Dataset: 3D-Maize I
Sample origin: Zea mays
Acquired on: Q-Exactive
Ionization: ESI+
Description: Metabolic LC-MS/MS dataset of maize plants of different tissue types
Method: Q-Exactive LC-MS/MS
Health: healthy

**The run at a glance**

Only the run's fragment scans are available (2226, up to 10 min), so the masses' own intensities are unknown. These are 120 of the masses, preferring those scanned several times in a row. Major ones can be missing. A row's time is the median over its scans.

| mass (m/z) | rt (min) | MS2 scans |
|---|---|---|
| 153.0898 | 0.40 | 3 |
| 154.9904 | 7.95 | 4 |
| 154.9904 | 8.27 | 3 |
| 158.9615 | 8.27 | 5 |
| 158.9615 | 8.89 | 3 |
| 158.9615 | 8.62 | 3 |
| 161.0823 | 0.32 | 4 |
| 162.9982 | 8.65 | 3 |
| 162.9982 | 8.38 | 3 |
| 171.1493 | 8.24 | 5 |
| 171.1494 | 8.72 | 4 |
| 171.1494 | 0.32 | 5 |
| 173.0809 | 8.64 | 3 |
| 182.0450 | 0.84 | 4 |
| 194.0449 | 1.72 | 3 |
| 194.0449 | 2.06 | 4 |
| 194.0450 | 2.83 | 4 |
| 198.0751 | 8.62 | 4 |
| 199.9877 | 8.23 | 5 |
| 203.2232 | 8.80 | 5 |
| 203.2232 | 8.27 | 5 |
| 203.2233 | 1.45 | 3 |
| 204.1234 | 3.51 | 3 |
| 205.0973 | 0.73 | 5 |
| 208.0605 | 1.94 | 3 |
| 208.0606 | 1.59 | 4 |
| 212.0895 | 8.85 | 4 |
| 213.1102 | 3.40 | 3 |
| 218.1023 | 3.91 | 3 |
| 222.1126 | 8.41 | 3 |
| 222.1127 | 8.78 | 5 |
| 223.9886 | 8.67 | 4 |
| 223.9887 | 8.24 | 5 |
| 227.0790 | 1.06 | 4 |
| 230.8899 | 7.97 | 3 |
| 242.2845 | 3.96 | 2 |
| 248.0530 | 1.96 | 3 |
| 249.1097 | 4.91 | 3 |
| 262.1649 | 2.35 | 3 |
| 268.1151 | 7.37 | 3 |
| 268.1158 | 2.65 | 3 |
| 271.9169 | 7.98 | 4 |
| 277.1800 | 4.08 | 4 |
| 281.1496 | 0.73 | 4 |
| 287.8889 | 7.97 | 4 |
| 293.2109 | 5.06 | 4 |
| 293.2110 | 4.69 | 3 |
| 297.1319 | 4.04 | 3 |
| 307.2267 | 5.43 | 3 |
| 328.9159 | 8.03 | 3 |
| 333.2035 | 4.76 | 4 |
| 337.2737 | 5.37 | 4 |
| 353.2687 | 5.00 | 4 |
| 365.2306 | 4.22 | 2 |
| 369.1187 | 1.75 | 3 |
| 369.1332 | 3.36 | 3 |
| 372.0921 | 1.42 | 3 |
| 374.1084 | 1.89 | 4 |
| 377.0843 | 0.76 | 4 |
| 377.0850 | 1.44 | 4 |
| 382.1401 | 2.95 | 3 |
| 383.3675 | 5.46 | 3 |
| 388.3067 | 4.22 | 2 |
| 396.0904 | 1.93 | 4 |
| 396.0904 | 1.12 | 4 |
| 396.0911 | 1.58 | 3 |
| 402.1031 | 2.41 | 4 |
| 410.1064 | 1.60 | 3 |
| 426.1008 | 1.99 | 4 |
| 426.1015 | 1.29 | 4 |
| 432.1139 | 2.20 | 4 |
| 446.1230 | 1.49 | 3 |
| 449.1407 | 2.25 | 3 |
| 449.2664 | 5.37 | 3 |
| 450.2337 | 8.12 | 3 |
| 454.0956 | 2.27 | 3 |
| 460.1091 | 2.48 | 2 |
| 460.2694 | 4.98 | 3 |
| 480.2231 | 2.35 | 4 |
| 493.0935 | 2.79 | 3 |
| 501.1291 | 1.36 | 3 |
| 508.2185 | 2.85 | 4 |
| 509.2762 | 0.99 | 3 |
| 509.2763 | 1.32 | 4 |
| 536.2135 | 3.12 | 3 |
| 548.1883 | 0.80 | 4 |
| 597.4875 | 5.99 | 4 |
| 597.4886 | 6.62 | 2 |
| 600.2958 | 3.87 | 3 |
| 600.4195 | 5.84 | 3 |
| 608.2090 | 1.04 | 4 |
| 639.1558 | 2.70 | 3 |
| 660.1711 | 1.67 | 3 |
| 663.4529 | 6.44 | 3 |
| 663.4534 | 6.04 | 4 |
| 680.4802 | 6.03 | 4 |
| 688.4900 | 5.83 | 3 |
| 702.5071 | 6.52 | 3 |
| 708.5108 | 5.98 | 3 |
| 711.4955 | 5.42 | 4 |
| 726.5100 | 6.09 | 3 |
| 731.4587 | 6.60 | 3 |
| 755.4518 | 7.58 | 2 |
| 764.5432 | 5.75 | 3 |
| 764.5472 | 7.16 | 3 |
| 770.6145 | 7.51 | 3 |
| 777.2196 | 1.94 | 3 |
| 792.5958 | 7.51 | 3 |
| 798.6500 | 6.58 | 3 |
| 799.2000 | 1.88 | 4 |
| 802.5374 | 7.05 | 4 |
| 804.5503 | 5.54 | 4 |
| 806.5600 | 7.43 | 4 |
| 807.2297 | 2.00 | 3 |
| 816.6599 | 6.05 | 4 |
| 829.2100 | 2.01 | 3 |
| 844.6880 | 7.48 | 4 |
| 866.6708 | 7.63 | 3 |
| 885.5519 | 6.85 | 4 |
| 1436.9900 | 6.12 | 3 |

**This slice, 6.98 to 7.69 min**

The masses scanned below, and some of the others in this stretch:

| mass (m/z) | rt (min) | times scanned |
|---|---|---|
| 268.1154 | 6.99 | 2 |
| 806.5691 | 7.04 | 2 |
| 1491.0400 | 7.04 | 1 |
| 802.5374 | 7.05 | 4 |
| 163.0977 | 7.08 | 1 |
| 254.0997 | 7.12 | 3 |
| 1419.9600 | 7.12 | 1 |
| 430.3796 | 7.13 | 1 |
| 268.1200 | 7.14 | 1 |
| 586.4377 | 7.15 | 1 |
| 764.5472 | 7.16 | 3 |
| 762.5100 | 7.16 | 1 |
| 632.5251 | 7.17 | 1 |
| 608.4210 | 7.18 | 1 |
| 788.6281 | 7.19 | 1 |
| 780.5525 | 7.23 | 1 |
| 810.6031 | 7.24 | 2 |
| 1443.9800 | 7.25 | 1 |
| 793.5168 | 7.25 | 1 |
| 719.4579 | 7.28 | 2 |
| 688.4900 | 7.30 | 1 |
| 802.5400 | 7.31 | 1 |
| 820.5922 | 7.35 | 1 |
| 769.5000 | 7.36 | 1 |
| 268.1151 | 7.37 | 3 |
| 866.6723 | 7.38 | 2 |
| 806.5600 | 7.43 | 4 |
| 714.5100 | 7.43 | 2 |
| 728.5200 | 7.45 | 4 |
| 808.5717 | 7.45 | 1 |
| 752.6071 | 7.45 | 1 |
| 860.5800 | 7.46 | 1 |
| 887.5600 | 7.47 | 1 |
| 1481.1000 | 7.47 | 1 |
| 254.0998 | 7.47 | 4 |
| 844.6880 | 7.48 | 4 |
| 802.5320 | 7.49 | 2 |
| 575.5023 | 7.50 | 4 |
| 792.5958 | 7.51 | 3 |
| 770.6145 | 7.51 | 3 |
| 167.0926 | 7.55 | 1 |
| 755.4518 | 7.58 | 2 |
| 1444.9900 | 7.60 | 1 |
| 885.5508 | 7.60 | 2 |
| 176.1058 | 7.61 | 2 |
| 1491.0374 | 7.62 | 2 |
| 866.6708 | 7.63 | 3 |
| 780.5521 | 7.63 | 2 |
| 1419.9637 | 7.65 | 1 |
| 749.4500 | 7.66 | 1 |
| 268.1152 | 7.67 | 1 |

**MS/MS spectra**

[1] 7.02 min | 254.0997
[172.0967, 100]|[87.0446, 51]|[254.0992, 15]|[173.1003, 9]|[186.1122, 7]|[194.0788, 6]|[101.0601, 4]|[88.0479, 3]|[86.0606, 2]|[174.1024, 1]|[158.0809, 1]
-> [M+Na]+ of C10H17NO5; best candidate, uncertain: 2-[acetyl(2-acetyloxyethyl)amino]ethyl acetate, CC(=O)OCCN(CCOC(C)=O)C(C)=O. (p = 0.65). Likely class: Carboxylic acids and derivatives.
Assigned peaks: 87.0446 = C4H7O2+ (loss of C6H10NNaO3); 172.0967 = C8H14NO3+ (loss of C2H3NaO2); 186.1122 = C9H16NO3+ (loss of CHNaO2); 194.0788 = C8H13NNaO3+ (loss of C2H4O2); 254.0992 = C10H17NNaO5+ precursor
Candidates for C10H17NO5 [M+Na]+, with the chance of each: 2-[acetyl(2-acetyloxyethyl)amino]ethyl acetate, CC(=O)OCCN(CCOC(C)=O)C(C)=O 0.65; not listed 0.35

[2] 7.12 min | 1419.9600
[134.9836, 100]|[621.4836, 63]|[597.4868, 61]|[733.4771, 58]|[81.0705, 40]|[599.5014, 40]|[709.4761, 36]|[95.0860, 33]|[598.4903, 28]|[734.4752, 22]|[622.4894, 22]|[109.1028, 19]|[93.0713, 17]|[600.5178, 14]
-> Low-mass fragments fit 95.0860 C7H11+, 81.0705 C6H9+. No confident formula. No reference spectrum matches.

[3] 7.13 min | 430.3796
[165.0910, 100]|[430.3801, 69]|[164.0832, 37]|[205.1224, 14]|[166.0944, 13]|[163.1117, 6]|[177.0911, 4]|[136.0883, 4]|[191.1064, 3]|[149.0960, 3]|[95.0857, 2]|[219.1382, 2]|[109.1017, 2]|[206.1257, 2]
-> No confident formula. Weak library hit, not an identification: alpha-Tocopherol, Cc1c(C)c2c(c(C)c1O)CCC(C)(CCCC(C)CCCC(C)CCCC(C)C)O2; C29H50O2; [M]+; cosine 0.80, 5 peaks.

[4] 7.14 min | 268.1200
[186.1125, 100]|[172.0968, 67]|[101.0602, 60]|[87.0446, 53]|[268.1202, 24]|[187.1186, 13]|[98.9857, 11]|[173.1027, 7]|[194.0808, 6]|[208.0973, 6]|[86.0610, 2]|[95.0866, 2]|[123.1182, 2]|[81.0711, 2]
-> Low-mass fragments fit 101.0602 C5H9O2+, 87.0446 C4H7O2+. No confident formula. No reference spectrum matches.

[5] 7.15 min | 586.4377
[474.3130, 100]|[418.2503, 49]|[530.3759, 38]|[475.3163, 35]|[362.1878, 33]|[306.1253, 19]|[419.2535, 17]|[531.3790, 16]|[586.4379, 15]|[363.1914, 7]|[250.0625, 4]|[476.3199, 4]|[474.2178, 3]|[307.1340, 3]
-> Ion C36H61NO3P+, likely [M+H]+ of C36H60NO3P; structure open. (p = 0.83). Likely class: Benzene and substituted derivatives.
Assigned peaks: 306.1253 = C16H21NO3P+; 362.1878 = C20H29NO3P+; 418.2503 = C24H37NO3P+ (loss of C12H24); 474.3130 = C28H45NO3P+ (loss of C8H16); 530.3759 = C32H53NO3P+ (loss of C4H8); 586.4379 = C36H61NO3P+ precursor
Candidates for C36H60NO3P [M+H]+, with the chance of each: CCCCN(CCCC)P(=O)(Oc1ccc(C(C)(C)C)cc1C(C)(C)C)Oc1ccc(C(C)(C)C)cc1C(C)(C)C (in silico) 0.11; CC(C)(C)c1cc(C(C)(C)C)c(OP(N)(=O)Oc2c(C(C)(C)C)cc(C(C)(C)C)cc2C(C)(C)C)c(C(C)(C)C)c1 (in silico) 0.03; not listed 0.86

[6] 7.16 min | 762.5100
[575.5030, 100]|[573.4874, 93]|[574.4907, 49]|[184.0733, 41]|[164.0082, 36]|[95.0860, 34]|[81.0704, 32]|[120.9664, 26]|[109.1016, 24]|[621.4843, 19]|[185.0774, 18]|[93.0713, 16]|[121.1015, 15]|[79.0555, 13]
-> Low-mass fragments fit 121.1015 C9H13+, 109.1016 C8H13+, 95.0860 C7H11+, 81.0704 C6H9+. No confident formula. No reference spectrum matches.

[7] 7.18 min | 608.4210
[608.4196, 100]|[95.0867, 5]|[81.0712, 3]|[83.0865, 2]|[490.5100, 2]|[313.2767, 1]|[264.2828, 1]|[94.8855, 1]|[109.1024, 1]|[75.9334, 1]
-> Elutes with scan 5, and the two masses fit one molecule, C36H60NO3P, as [M+H]+ there and [M+Na]+ here. The ion is then C36H60NNaO3P+.
Assigned peaks: 83.0865 = C6H11+; 95.0867 = C7H11+; 109.1024 = C8H13+; 313.2767 = C22H35N+•; 608.4196 = C36H60NNaO3P+ precursor

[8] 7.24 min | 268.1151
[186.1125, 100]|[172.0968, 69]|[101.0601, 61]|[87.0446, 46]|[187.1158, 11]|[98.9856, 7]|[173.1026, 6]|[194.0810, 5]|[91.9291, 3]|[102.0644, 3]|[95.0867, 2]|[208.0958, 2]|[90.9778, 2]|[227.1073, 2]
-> Ion C11H19NNaO5+, likely [M+Na]+ of C11H19NO5; structure open. Another ion of the same compound would help confirm this. (p = 0.72).
Assigned peaks: 87.0446 = C4H7O2+ (loss of C7H12NNaO3); 101.0601 = C5H9O2+ (loss of C6H10NNaO3); 172.0968 = C8H14NO3+ (loss of C3H5NaO2); 186.1125 = C9H16NO3+ (loss of C2H3NaO2); 194.0810 = C10H12NO3+

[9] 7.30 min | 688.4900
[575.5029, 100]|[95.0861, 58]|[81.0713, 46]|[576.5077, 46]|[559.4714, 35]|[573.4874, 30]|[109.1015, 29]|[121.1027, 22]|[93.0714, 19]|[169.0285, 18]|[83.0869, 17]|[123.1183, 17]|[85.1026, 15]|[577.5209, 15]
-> Ion formula C37H71NO8P+; adduct and structure open.

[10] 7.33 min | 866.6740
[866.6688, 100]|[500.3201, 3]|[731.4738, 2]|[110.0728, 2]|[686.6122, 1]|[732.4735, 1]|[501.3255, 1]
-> Ion C48H93NNaO10+, likely [M+Na]+ of C48H93NO10; structure open. This scan alone may not settle the call. (p = 0.76).
Assigned peaks: 500.3201 = C24H47NNaO8+; 866.6688 = C48H93NNaO10+ precursor

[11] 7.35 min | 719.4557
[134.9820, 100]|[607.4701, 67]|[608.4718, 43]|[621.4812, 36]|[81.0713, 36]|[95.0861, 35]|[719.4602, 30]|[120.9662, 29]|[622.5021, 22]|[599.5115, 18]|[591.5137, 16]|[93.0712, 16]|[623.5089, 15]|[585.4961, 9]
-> Neutral losses: H3PO4 to 621.4812. Low-mass fragments fit 95.0861 C7H11+. No confident formula. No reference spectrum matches.

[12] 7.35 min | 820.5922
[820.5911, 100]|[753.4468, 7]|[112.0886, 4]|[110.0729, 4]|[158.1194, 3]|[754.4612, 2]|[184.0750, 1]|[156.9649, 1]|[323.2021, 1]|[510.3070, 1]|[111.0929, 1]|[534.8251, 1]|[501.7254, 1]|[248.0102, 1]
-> Best ion formula, uncertain: C45H83NNaO10+. Another ion of the same compound would help confirm this.

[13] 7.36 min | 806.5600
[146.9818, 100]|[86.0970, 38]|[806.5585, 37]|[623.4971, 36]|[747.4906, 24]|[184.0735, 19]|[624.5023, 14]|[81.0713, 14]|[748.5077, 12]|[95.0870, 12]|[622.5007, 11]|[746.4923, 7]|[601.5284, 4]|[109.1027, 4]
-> Probably PC 36:4, C44H80NO8P, as [M+Na]+. The selected precursor is its M+2 isotope peak. (p = 0.70)

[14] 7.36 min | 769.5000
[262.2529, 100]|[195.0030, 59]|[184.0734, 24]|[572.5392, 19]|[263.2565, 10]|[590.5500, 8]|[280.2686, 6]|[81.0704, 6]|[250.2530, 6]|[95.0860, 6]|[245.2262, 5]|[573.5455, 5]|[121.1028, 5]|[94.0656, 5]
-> Best ion formula, uncertain: C40H75NaO10P+. (p = 0.88). Likely class: Glycerophospholipids. This scan alone may not settle the call.
Assigned peaks: 81.0704 = C6H9+; 95.0860 = C7H11+; 195.0030 = C3H9NaO6P+; 245.2262 = C18H29+

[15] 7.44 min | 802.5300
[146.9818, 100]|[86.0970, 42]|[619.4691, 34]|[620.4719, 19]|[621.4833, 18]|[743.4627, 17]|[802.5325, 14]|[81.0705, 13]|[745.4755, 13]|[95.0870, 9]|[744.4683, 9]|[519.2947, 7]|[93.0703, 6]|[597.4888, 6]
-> Low-mass fragments fit 93.0703 C7H9+, 86.0970 C5H12N+, 81.0705 C6H9+. No confident formula. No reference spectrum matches.

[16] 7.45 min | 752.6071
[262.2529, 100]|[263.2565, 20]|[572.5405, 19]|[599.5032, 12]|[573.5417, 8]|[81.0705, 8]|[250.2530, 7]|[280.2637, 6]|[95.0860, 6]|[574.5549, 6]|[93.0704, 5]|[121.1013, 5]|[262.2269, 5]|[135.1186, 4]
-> A weak lead: HexCer 38:3;O2, C44H81NO8, [M+H]+. (p = 0.51).
Assigned peaks: 81.0705 = C6H9+; 93.0704 = C7H9+; 95.0860 = C7H11+; 121.1013 = C9H13+; 250.2530 = C17H32N+; 262.2529 = C18H32N+; 280.2637 = C18H34NO+; 572.5405 = C38H70NO2+ (loss of C6H12O6)

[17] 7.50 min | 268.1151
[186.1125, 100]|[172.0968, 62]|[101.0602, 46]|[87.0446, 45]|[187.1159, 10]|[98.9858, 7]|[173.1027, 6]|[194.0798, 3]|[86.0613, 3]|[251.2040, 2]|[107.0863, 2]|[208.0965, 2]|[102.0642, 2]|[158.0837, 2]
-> Best ion formula, uncertain: C11H19NNaO5+. Another ion of the same compound would help confirm this. (p = 0.73).
Assigned peaks: 87.0446 = C4H7O2+ (loss of C7H12NNaO3); 101.0602 = C5H9O2+ (loss of C6H10NNaO3); 172.0968 = C8H14NO3+ (loss of C3H5NaO2); 186.1125 = C9H16NO3+ (loss of C2H3NaO2)

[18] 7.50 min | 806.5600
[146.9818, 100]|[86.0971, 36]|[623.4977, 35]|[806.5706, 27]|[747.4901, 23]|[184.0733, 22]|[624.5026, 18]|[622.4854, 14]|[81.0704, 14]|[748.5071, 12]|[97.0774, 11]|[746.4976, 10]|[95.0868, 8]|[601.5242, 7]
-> Probably PC 36:4, C44H80NO8P, as [M+Na]+. The selected precursor is its M+2 isotope peak. (p = 0.76)

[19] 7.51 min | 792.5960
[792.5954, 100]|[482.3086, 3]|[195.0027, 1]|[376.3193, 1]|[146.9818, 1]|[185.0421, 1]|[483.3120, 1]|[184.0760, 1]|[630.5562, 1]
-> Probably HexCer 38:2;O3, C44H83NO9, as [M+Na]+. (p = 0.76).
Assigned peaks: 184.0760 = C12H10NO+; 185.0421 = C6H10NaO5+; 376.3193 = C22H43NNaO2+; 482.3086 = C24H45NNaO7+; 792.5954 = C44H83NNaO9+ precursor

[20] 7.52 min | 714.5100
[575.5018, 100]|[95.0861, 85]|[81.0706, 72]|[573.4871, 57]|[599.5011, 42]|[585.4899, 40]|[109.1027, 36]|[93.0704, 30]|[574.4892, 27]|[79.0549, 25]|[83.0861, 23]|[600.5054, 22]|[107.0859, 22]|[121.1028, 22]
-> Ion formula C39H73NO8P+; adduct and structure open. (p = 0.99). Likely class: Glycerophospholipids.
Assigned peaks: 79.0549 = C6H7+; 81.0706 = C6H9+; 83.0861 = C6H11+; 93.0704 = C7H9+; 95.0861 = C7H11+; 107.0859 = C8H11+; 573.4871 = C37H65O4+ (loss of C2H8NO4P); 585.4899 = C38H65O4+

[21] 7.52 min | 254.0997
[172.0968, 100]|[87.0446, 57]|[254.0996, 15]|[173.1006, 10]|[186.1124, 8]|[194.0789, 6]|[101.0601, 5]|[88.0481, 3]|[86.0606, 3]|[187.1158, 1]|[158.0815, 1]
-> [M+Na]+ of C10H17NO5; best candidate, uncertain: 2-[acetyl(2-acetyloxyethyl)amino]ethyl acetate, CC(=O)OCCN(CCOC(C)=O)C(C)=O. (p = 0.65). Likely class: Carboxylic acids and derivatives.
Assigned peaks: 87.0446 = C4H7O2+ (loss of C6H10NNaO3); 101.0601 = C5H9O2+ (loss of C5H8NNaO3); 172.0968 = C8H14NO3+ (loss of C2H3NaO2); 186.1124 = C9H16NO3+ (loss of CHNaO2); 194.0789 = C8H13NNaO3+ (loss of C2H4O2); 254.0996 = C10H17NNaO5+ precursor
Candidates for C10H17NO5 [M+Na]+, with the chance of each: 2-[acetyl(2-acetyloxyethyl)amino]ethyl acetate, CC(=O)OCCN(CCOC(C)=O)C(C)=O 0.65; not listed 0.35

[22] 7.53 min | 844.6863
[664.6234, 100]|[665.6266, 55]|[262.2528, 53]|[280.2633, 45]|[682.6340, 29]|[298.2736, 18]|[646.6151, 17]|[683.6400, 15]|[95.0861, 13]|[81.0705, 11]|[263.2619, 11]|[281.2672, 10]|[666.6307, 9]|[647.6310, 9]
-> A weak lead: HexCer 42:1;O4, C48H93NO10, [M+H]+. (p = 0.61).
Assigned peaks: 81.0705 = C6H9+; 95.0861 = C7H11+; 262.2528 = C18H32N+; 280.2633 = C18H34NO+; 646.6151 = C42H80NO3+ (loss of C6H14O7); 664.6234 = C42H82NO4+ (loss of C6H12O6); 665.6266 = C46H81O2+; 682.6340 = C42H84NO5+ (loss of C6H10O5)

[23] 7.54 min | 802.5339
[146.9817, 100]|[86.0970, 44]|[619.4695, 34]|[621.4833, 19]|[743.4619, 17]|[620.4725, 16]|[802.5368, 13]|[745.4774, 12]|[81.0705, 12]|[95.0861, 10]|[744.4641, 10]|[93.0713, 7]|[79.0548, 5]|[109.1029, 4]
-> Probably PC 36:5, C44H78NO8P, as [M+Na]+. Another ion of the same compound would help confirm this. (p = 0.84).
Assigned peaks: 79.0548 = C6H7+; 81.0705 = C6H9+; 86.0970 = C5H12N+; 95.0861 = C7H11+; 146.9817 = C2H5NaO4P+; 743.4619 = C41H69NaO8P+ (loss of C3H9N); 745.4774 = C41H71NaO8P+ (loss of C3H7N); 802.5368 = C44H78NNaO8P+ precursor

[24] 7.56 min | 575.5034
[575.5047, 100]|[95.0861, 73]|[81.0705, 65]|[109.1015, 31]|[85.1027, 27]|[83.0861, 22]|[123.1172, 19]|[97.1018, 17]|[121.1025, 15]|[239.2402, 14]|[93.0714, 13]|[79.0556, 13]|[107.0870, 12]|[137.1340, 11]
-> Best ion formula, uncertain: C37H67O4+. This spectrum alone may not be enough to confirm it. (p = 0.72).
Assigned peaks: 81.0705 = C6H9+; 83.0861 = C6H11+; 95.0861 = C7H11+; 97.1018 = C7H13+; 109.1015 = C8H13+; 121.1025 = C9H13+; 123.1172 = C9H15+; 575.5047 = C37H67O4+ precursor

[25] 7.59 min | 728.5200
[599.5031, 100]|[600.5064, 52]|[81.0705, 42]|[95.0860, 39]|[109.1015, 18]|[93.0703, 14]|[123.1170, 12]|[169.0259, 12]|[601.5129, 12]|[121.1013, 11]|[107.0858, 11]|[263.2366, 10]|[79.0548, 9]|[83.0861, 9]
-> Best ion formula, uncertain: C40H75NO8P+. (p = 0.79).
Assigned peaks: 79.0548 = C6H7+; 81.0705 = C6H9+; 83.0861 = C6H11+; 93.0703 = C7H9+; 95.0860 = C7H11+; 107.0858 = C8H11+; 109.1015 = C8H13+; 121.1013 = C9H13+; 123.1170 = C9H15+; 169.0259 = C4H10O5P+; 599.5031 = C39H67O4+

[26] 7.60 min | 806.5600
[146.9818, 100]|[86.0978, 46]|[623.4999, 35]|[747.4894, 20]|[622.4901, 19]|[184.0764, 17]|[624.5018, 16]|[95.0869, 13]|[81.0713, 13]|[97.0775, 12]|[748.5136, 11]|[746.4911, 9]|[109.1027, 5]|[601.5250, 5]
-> Best ion formula, uncertain: C44H80NNaO8P+. The selected precursor is its M+2 isotope peak.

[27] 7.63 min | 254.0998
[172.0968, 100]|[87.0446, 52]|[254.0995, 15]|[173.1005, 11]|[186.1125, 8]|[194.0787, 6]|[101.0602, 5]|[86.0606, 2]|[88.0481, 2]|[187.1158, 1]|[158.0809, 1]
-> [M+Na]+ of C10H17NO5; best candidate, uncertain: 2-[acetyl(2-acetyloxyethyl)amino]ethyl acetate, CC(=O)OCCN(CCOC(C)=O)C(C)=O. (p = 0.65). Likely class: Carboxylic acids and derivatives.
Assigned peaks: 87.0446 = C4H7O2+ (loss of C6H10NNaO3); 101.0602 = C5H9O2+ (loss of C5H8NNaO3); 172.0968 = C8H14NO3+ (loss of C2H3NaO2); 186.1125 = C9H16NO3+ (loss of CHNaO2); 194.0787 = C8H13NNaO3+ (loss of C2H4O2); 254.0995 = C10H17NNaO5+ precursor
Candidates for C10H17NO5 [M+Na]+, with the chance of each: 2-[acetyl(2-acetyloxyethyl)amino]ethyl acetate, CC(=O)OCCN(CCOC(C)=O)C(C)=O 0.65; not listed 0.35

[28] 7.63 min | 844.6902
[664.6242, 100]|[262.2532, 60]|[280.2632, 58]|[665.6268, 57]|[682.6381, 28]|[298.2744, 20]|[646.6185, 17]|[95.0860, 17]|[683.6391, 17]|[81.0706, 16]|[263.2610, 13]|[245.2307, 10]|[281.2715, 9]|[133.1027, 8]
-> A weak lead: HexCer 42:1;O4, C48H93NO10, [M+H]+. (p = 0.61).
Assigned peaks: 81.0706 = C6H9+; 95.0860 = C7H11+; 262.2532 = C18H32N+; 280.2632 = C18H34NO+; 298.2744 = C18H36NO2+; 664.6242 = C42H82NO4+ (loss of C6H12O6); 665.6268 = C46H81O2+; 682.6381 = C42H84NO5+ (loss of C6H10O5)

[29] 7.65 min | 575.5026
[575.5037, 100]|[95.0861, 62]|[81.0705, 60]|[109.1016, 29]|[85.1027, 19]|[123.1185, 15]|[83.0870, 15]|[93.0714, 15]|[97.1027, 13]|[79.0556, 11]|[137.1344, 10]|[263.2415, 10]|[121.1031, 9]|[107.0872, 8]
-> Best ion formula, uncertain: C37H67O4+. This spectrum alone may not be enough to confirm it. (p = 0.55).
Assigned peaks: 81.0705 = C6H9+; 95.0861 = C7H11+; 109.1016 = C8H13+; 575.5037 = C37H67O4+ precursor

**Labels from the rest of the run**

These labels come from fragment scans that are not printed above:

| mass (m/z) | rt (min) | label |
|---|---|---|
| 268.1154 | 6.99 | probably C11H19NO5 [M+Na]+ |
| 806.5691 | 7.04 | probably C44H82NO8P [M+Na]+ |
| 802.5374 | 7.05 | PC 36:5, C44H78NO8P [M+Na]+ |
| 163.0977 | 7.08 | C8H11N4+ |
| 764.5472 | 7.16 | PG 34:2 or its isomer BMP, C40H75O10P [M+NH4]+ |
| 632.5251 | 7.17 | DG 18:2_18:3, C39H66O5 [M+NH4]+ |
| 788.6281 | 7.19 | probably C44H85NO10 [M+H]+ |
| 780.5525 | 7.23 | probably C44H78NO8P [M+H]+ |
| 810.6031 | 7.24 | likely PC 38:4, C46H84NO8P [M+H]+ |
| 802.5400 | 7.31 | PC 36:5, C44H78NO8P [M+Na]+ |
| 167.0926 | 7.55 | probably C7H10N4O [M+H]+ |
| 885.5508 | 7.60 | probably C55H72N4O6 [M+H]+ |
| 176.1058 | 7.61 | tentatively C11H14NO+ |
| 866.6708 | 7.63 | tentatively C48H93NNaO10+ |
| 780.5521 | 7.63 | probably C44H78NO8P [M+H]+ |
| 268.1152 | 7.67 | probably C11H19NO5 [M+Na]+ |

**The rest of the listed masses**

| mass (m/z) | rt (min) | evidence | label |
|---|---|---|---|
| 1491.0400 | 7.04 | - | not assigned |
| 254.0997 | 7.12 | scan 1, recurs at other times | tentatively 2-[acetyl(2-acetyloxyethyl)amino]ethyl acetate, C10H17NO5 [M+Na]+, usually a lab contaminant (perhaps background, or a peak's tail) |
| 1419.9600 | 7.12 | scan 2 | not assigned |
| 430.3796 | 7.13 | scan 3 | not assigned |
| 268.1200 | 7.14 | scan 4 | not assigned |
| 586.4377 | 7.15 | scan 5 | probably C36H60NO3P [M+H]+ |
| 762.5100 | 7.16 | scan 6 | not assigned |
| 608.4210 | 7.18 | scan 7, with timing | probably [M+Na]+ of the molecule that gives 586.4377 (C36H60NO3P) |
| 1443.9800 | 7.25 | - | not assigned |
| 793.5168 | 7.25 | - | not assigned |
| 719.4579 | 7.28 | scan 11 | not assigned |
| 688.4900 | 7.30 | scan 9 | probably C37H71NO8P+ |
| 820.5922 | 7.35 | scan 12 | tentatively C45H83NNaO10+ |
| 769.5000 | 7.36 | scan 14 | tentatively C40H75NaO10P+ |
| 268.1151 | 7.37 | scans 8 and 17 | probably C11H19NO5 [M+Na]+ |
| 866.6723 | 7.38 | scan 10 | probably C48H93NO10 [M+Na]+ |
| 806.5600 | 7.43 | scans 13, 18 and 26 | perhaps an isotope peak of C44H80NNaO8P+ |
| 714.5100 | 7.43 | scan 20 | C39H73NO8P+ |
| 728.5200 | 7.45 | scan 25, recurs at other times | tentatively C40H75NO8P+ (perhaps background, or a peak's tail) |
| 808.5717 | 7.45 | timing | probably [M+K]+ of the molecule that gives 792.5958 (likely HexCer 38:2;O3) |
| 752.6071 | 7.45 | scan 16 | tentatively HexCer 38:3;O2, C44H81NO8 [M+H]+ |
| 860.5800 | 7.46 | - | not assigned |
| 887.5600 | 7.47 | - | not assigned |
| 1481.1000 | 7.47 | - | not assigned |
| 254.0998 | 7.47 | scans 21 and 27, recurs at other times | tentatively 2-[acetyl(2-acetyloxyethyl)amino]ethyl acetate, C10H17NO5 [M+Na]+, usually a lab contaminant (perhaps background, or a peak's tail) |
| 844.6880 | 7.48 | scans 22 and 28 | tentatively HexCer 42:1;O4, C48H93NO10 [M+H]+ |
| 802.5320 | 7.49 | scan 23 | likely PC 36:5, C44H78NO8P [M+Na]+ |
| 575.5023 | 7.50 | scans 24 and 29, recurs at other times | tentatively C37H67O4+ (perhaps background, or a peak's tail) |
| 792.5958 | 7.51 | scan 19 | likely HexCer 38:2;O3, C44H83NO9 [M+Na]+ |
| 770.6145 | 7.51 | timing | probably [M+H]+ of the molecule that gives 792.5958 (likely HexCer 38:2;O3) |
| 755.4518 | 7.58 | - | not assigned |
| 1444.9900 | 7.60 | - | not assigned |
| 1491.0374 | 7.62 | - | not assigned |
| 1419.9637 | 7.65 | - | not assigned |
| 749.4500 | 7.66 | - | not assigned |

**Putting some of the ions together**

- At 7.15 min, 2 masses probably come from one molecule, C36H60NO3P: 586.4377 [M+H]+ and 608.4210 [M+Na]+.
- At 7.51 min, 3 masses probably come from one molecule, likely HexCer 38:2;O3 (C44H83NO9): 792.5958 [M+Na]+, 770.6145 [M+H]+ and 808.5717 [M+K]+.